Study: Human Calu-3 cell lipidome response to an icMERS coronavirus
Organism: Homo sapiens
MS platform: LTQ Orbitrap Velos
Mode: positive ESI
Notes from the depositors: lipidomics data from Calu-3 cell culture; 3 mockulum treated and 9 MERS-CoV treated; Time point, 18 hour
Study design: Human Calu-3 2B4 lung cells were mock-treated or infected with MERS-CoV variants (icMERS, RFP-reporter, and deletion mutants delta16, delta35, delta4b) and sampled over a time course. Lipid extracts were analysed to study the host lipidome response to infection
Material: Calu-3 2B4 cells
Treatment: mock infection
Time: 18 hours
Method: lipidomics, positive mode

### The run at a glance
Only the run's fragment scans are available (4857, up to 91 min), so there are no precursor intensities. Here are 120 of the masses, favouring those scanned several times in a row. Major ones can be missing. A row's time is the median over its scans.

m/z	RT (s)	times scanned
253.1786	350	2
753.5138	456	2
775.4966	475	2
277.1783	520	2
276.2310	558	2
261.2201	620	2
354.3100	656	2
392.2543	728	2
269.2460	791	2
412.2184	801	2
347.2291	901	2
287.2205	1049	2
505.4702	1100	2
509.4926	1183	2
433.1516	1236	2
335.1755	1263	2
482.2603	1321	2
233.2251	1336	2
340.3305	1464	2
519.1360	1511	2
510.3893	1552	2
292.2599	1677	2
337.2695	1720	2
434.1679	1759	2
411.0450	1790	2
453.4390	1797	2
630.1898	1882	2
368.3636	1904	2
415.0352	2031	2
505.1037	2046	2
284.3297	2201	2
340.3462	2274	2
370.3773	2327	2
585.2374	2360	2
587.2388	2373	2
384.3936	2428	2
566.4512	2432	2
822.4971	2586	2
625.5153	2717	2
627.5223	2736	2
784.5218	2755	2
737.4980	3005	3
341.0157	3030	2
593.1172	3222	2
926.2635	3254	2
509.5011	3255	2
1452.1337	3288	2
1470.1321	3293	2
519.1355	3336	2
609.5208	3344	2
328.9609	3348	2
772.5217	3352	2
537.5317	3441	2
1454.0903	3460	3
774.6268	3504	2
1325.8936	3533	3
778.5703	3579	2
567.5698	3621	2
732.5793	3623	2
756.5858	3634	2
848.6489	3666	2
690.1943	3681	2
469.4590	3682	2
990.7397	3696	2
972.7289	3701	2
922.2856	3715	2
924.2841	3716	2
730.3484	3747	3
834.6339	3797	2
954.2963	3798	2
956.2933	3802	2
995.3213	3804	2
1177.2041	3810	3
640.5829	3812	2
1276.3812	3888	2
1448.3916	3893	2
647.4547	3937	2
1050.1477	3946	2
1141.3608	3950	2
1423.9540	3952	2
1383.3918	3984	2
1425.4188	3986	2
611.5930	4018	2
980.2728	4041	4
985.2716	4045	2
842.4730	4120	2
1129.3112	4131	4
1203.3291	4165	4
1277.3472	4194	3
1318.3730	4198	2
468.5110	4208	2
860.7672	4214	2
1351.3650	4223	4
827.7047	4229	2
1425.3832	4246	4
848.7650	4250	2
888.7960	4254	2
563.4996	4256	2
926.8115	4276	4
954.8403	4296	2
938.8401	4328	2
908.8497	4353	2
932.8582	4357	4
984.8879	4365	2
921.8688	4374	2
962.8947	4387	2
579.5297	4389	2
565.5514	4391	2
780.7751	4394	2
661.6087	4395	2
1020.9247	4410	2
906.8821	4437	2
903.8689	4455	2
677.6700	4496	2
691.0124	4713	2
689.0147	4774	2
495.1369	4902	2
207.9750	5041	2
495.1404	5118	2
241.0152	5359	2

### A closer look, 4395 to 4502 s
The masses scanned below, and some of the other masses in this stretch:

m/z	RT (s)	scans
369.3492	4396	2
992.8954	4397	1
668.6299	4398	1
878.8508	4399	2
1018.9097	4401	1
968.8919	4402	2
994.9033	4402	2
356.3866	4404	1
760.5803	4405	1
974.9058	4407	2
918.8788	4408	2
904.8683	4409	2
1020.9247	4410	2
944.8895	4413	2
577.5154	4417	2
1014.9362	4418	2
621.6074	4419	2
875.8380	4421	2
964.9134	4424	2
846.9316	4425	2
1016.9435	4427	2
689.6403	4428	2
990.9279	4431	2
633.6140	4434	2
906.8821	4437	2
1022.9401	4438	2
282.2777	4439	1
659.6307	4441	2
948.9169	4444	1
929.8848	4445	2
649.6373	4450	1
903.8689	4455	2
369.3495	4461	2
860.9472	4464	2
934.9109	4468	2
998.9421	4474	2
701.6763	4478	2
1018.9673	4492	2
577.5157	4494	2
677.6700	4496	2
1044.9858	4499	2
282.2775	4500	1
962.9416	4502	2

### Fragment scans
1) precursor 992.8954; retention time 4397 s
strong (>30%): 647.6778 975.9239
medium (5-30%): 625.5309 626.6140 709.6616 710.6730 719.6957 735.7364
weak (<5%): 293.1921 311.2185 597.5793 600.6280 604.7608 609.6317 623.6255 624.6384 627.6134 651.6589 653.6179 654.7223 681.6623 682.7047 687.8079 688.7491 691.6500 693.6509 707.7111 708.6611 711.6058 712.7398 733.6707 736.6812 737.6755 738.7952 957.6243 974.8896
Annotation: Tentative composition C65H118NO5+. A better scan would help confirm this.

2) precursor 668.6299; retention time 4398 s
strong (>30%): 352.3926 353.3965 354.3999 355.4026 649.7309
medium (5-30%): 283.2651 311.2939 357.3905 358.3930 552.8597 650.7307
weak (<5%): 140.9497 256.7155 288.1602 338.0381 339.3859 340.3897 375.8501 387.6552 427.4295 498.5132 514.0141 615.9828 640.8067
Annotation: The ion is C45H82NO2+. A better scan would help confirm this.

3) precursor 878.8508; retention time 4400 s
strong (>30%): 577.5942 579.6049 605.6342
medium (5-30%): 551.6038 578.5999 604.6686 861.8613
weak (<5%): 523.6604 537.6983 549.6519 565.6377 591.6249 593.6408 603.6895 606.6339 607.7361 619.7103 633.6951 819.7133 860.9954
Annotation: Tentative composition C56H112NO5+. A better scan would help confirm this.

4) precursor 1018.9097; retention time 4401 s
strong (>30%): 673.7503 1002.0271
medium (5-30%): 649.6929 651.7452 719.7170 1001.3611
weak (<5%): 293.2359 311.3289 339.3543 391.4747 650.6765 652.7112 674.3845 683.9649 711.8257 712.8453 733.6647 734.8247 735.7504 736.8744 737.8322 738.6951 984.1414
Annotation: Tentative composition C67H120NO5+. A better scan would help confirm this.

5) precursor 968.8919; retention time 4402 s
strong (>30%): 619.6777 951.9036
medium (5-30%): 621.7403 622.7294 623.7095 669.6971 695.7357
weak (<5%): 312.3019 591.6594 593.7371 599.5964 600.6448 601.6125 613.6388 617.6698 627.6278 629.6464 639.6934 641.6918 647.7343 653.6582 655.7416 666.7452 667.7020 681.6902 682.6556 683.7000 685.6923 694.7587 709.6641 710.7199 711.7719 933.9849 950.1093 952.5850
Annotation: Tentative composition C63H118NO5+. A better scan would help confirm this.

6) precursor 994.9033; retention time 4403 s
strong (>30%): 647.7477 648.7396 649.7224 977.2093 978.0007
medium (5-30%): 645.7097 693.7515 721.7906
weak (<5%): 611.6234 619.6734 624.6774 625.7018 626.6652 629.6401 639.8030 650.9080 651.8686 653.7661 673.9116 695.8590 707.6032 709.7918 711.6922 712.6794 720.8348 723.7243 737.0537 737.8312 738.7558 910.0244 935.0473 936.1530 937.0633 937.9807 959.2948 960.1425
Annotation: Tentative composition C65H118NO5+. What was isolated is the M+2 isotope of that ion.

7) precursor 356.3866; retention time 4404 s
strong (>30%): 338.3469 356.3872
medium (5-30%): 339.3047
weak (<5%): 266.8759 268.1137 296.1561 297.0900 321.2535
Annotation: Tentative composition C23H50NO+. A better scan would help confirm this. Some main peaks are unassigned, so the spectrum may be mixed.

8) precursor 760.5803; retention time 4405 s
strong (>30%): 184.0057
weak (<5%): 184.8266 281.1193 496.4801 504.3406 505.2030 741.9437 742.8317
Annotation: The ion is C42H83NO8P+. A better scan would help confirm this.

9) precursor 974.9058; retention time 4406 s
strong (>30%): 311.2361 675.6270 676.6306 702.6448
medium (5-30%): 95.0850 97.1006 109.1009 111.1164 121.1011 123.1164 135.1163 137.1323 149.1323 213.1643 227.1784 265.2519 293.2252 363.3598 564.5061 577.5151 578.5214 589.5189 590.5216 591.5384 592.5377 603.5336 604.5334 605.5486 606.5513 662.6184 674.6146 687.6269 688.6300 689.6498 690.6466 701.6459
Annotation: Lipid: TG 59:2 (C62H116O6, [M+NH4]+).
Fragment ions: 95.0850 = C7H11+ | 97.1006 = C7H13+ | 109.1009 = C8H13+ | 111.1164 = C8H15+ | 121.1011 = C9H13+ | 123.1164 = C9H15+ | 135.1163 = C10H15+ | 137.1323 = C10H17+ | 149.1323 = C11H17+ | 213.1643 = C16H21+ | 227.1784 = C17H23+ | 265.2519 = C18H33O+ | 293.2252 = C22H29+ | 311.2361 = C22H31O+ | 589.5189 = C38H69O4+ | 603.5336 = C39H71O4+ | 605.5486 = C39H73O4+ | 675.6270 = C44H83O4+ | 687.6269 = C45H83O4+ | 701.6459 = C46H85O4+

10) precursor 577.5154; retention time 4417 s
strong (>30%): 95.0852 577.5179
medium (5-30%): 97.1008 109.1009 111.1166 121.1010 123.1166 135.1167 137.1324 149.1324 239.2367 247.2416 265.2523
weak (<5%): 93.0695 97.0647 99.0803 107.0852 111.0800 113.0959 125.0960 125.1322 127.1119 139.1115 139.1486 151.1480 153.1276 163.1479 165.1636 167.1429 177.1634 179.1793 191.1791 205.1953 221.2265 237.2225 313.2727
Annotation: The ion is C37H69O4+. (p = 1.00). Class: Glycerolipids.
Fragment ions: 93.0695 = C7H9+ | 95.0852 = C7H11+ | 97.1008 = C7H13+ | 107.0852 = C8H11+ | 109.1009 = C8H13+ | 111.0800 = C7H11O+ | 111.1166 = C8H15+ | 121.1010 = C9H13+ | 123.1166 = C9H15+ | 125.1322 = C9H17+ | 135.1167 = C10H15+ | 137.1324 = C10H17+ | 149.1324 = C11H17+ | 151.1480 = C11H19+ | 153.1276 = C10H17O+ | 163.1479 = C12H19+ | 165.1636 = C12H21+ | 221.2265 = C16H29+ | 239.2367 = C16H31O+ | 247.2416 = C18H31+ | 265.2523 = C18H33O+ | 577.5179 = C37H69O4+ (precursor)

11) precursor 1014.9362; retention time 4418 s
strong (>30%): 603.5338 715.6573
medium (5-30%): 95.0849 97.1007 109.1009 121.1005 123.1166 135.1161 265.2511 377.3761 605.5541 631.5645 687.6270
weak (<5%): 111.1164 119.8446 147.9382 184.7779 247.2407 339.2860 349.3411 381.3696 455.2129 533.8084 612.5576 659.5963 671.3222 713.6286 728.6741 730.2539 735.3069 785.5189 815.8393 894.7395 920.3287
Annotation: Level 3: TG 62:3 | C65H120O6 | [M+NH4]+.
Fragment ions: 95.0849 = C7H11+ | 97.1007 = C7H13+ | 109.1009 = C8H13+ | 121.1005 = C9H13+ | 123.1166 = C9H15+ | 135.1161 = C10H15+ | 247.2407 = C18H31+ | 265.2511 = C18H33O+ | 377.3761 = C26H49O+ | 603.5338 = C39H71O4+ | 631.5645 = C41H75O4+ | 659.5963 = C43H79O4+ | 687.6270 = C45H83O4+ | 715.6573 = C47H87O4+

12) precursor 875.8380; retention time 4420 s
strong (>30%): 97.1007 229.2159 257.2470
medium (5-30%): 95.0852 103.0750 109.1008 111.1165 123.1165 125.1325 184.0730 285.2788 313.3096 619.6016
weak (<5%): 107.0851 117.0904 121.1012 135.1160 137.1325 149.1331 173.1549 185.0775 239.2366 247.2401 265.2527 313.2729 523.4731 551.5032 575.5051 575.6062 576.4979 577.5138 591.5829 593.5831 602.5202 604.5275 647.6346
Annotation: C57H111O5+; most likely C57H110O5 as [M+H]+. No structure assigned. (p = 0.94).
Fragment ions: 95.0852 = C7H11+ | 97.1007 = C7H13+ | 103.0750 = C5H11O2+ | 109.1008 = C8H13+ | 111.1165 = C8H15+ | 123.1165 = C9H15+ | 125.1325 = C9H17+ | 229.2159 = C14H29O2+ | 257.2470 = C16H33O2+ | 265.2527 = C18H33O+ | 285.2788 = C18H37O2+ | 313.3096 = C20H41O2+ | 523.4731 = C33H63O4+ | 551.5032 = C35H67O4+ | 619.6016 = C41H79O3+

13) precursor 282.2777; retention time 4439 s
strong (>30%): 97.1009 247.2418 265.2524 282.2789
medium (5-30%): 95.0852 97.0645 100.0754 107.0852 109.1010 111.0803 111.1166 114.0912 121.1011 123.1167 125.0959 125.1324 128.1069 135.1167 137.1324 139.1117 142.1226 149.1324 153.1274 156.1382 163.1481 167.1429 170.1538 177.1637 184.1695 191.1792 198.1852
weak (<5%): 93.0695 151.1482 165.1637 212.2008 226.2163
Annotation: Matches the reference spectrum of FA 18:1 amide: C18H35NO, ion [M+H]+. Double-bond position and branching are not determined.
Fragment ions: 93.0695 = C7H9+ | 95.0852 = C7H11+ | 97.0645 = C6H9O+ | 97.1009 = C7H13+ | 100.0754 = C5H10NO+ | 107.0852 = C8H11+ | 109.1010 = C8H13+ | 111.0803 = C7H11O+ | 111.1166 = C8H15+ | 114.0912 = C6H12NO+ | 121.1011 = C9H13+ | 123.1167 = C9H15+ | 125.0959 = C8H13O+ | 125.1324 = C9H17+ | 128.1069 = C7H14NO+ | 135.1167 = C10H15+ | 137.1324 = C10H17+ | 139.1117 = C9H15O+ | 142.1226 = C8H16NO+ | 149.1324 = C11H17+ | 151.1482 = C11H19+ | 153.1274 = C10H17O+ | 156.1382 = C9H18NO+ | 165.1637 = C12H21+ | 167.1429 = C11H19O+ | 170.1538 = C10H20NO+ | 184.1695 = C11H22NO+ (loss of C7H14) | 198.1852 = C12H24NO+ (loss of C6H12) | 212.2008 = C13H26NO+ (loss of C5H10) | 226.2163 = C14H28NO+ (loss of C4H8) | 247.2418 = C18H31+ (loss of H2O + NH3) | 265.2524 = C18H33O+ (loss of NH3) | 282.2789 = C18H36NO+ (precursor)

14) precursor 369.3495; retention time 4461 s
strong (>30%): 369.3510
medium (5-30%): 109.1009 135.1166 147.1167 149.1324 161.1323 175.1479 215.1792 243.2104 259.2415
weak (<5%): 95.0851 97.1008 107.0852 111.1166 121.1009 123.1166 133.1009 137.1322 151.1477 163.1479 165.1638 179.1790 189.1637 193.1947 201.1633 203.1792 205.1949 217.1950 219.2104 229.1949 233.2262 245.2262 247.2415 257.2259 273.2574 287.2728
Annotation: The ion is C27H45+. (p = 1.00).
Fragment ions: 95.0851 = C7H11+ | 97.1008 = C7H13+ | 107.0852 = C8H11+ | 109.1009 = C8H13+ | 111.1166 = C8H15+ | 121.1009 = C9H13+ | 123.1166 = C9H15+ | 133.1009 = C10H13+ | 135.1166 = C10H15+ | 137.1322 = C10H17+ | 147.1167 = C11H15+ | 149.1324 = C11H17+ | 151.1477 = C11H19+ | 161.1323 = C12H17+ | 163.1479 = C12H19+ | 165.1638 = C12H21+ | 175.1479 = C13H19+ | 179.1790 = C13H23+ | 189.1637 = C14H21+ | 193.1947 = C14H25+ | 201.1633 = C15H21+ | 203.1792 = C15H23+ | 205.1949 = C15H25+ | 215.1792 = C16H23+ | 217.1950 = C16H25+ | 219.2104 = C16H27+ | 229.1949 = C17H25+ | 233.2262 = C17H29+ | 243.2104 = C18H27+ | 245.2262 = C18H29+ | 247.2415 = C18H31+ | 257.2259 = C19H29+ | 259.2415 = C19H31+ | 273.2574 = C20H33+ (loss of C7H12) | 287.2728 = C21H35+ (loss of C6H10) | 369.3510 = C27H45+ (precursor)

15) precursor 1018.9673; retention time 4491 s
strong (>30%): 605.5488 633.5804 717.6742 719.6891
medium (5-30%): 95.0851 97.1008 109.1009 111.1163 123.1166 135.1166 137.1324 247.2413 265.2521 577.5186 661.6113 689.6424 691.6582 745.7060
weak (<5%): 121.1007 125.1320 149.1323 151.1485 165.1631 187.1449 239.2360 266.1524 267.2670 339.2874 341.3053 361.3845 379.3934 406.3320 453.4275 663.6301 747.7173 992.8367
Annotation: [M+NH4]+ of TG 62:1, C65H124O6 (rule-based lipid annotation). Only the total of carbons and double bonds is known.
Fragment ions: 95.0851 = C7H11+ | 97.1008 = C7H13+ | 109.1009 = C8H13+ | 111.1163 = C8H15+ | 121.1007 = C9H13+ | 123.1166 = C9H15+ | 135.1166 = C10H15+ | 137.1324 = C10H17+ | 247.2413 = C18H31+ | 265.2521 = C18H33O+ | 267.2670 = C18H35O+ | 453.4275 = C29H57O3+ | 577.5186 = C37H69O4+ | 605.5488 = C39H73O4+ | 633.5804 = C41H77O4+ | 661.6113 = C43H81O4+ | 689.6424 = C45H85O4+ | 691.6582 = C45H87O4+ | 717.6742 = C47H89O4+ | 719.6891 = C47H91O4+ | 745.7060 = C49H93O4+

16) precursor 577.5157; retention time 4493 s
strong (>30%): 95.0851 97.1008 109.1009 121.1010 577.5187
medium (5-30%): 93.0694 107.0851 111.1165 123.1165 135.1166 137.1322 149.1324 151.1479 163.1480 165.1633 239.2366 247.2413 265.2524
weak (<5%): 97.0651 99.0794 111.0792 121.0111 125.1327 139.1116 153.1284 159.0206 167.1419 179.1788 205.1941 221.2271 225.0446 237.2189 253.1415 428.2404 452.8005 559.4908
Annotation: The ion is C37H69O4+. (p = 1.00).
Fragment ions: 93.0694 = C7H9+ | 95.0851 = C7H11+ | 97.1008 = C7H13+ | 99.0794 = C6H11O+ | 107.0851 = C8H11+ | 109.1009 = C8H13+ | 111.1165 = C8H15+ | 121.1010 = C9H13+ | 123.1165 = C9H15+ | 125.1327 = C9H17+ | 135.1166 = C10H15+ | 137.1322 = C10H17+ | 139.1116 = C9H15O+ | 149.1324 = C11H17+ | 151.1479 = C11H19+ | 163.1480 = C12H19+ | 165.1633 = C12H21+ | 205.1941 = C15H25+ | 221.2271 = C16H29+ | 239.2366 = C16H31O+ | 247.2413 = C18H31+ | 265.2524 = C18H33O+ | 577.5187 = C37H69O4+ (precursor)

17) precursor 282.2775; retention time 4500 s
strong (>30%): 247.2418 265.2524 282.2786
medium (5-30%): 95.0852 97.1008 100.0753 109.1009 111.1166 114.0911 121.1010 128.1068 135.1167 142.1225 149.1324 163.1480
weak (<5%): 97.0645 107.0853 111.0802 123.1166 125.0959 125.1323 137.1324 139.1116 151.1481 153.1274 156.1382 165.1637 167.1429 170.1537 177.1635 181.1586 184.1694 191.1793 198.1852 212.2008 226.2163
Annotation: FA 18:1 amide, C18H35NO, [M+H]+ (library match).
Fragment ions: 95.0852 = C7H11+ | 97.0645 = C6H9O+ | 97.1008 = C7H13+ | 100.0753 = C5H10NO+ | 107.0853 = C8H11+ | 109.1009 = C8H13+ | 111.0802 = C7H11O+ | 111.1166 = C8H15+ | 114.0911 = C6H12NO+ | 121.1010 = C9H13+ | 123.1166 = C9H15+ | 125.0959 = C8H13O+ | 125.1323 = C9H17+ | 128.1068 = C7H14NO+ | 135.1167 = C10H15+ | 137.1324 = C10H17+ | 139.1116 = C9H15O+ | 142.1225 = C8H16NO+ | 149.1324 = C11H17+ | 151.1481 = C11H19+ | 153.1274 = C10H17O+ | 156.1382 = C9H18NO+ | 165.1637 = C12H21+ | 167.1429 = C11H19O+ | 170.1537 = C10H20NO+ | 181.1586 = C12H21O+ | 184.1694 = C11H22NO+ (loss of C7H14) | 198.1852 = C12H24NO+ (loss of C6H12) | 212.2008 = C13H26NO+ (loss of C5H10) | 226.2163 = C14H28NO+ (loss of C4H8) | 247.2418 = C18H31+ (loss of H2O + NH3) | 265.2524 = C18H33O+ (loss of NH3) | 282.2786 = C18H36NO+ (precursor)

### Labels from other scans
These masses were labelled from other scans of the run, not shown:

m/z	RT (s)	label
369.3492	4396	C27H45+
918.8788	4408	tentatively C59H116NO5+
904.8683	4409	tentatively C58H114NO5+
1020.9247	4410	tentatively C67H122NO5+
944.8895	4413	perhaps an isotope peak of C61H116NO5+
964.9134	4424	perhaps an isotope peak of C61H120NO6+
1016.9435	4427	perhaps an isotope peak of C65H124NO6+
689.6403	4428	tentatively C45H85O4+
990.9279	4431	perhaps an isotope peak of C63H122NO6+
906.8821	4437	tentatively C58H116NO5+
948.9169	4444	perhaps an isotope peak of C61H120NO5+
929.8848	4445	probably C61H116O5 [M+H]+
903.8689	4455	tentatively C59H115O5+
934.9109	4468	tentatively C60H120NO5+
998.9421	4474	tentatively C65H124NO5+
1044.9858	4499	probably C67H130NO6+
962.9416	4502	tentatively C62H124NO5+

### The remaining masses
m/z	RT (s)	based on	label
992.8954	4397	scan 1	tentatively C65H118NO5+
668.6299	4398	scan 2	probably C45H82NO2+
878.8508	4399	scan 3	tentatively C56H112NO5+
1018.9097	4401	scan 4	tentatively C67H120NO5+
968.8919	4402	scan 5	tentatively C63H118NO5+
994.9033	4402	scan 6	perhaps an isotope peak of C65H118NO5+
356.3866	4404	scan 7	tentatively C23H50NO+ (the spectrum may be mixed)
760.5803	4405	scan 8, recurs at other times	probably C42H83NO8P+ (perhaps background, or a peak's tail)
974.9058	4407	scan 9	TG 59:2, C62H116O6 [M+NH4]+
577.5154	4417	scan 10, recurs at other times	C37H69O4+ (perhaps background, or a peak's tail)
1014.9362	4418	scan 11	TG 62:3, C65H120O6 [M+NH4]+
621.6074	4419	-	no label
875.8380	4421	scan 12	probably C57H110O5 [M+H]+
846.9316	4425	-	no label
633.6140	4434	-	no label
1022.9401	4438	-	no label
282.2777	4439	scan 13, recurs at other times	putatively FA 18:1 amide, C18H35NO [M+H]+, usually a lab contaminant (perhaps background, or a peak's tail)
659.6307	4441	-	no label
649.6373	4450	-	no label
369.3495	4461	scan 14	C27H45+
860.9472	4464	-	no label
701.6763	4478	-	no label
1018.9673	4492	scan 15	TG 62:1, C65H124O6 [M+NH4]+
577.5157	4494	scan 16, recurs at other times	C37H69O4+ (perhaps background, or a peak's tail)
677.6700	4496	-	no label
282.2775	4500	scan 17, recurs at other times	putatively FA 18:1 amide, C18H35NO [M+H]+, usually a lab contaminant (perhaps background, or a peak's tail)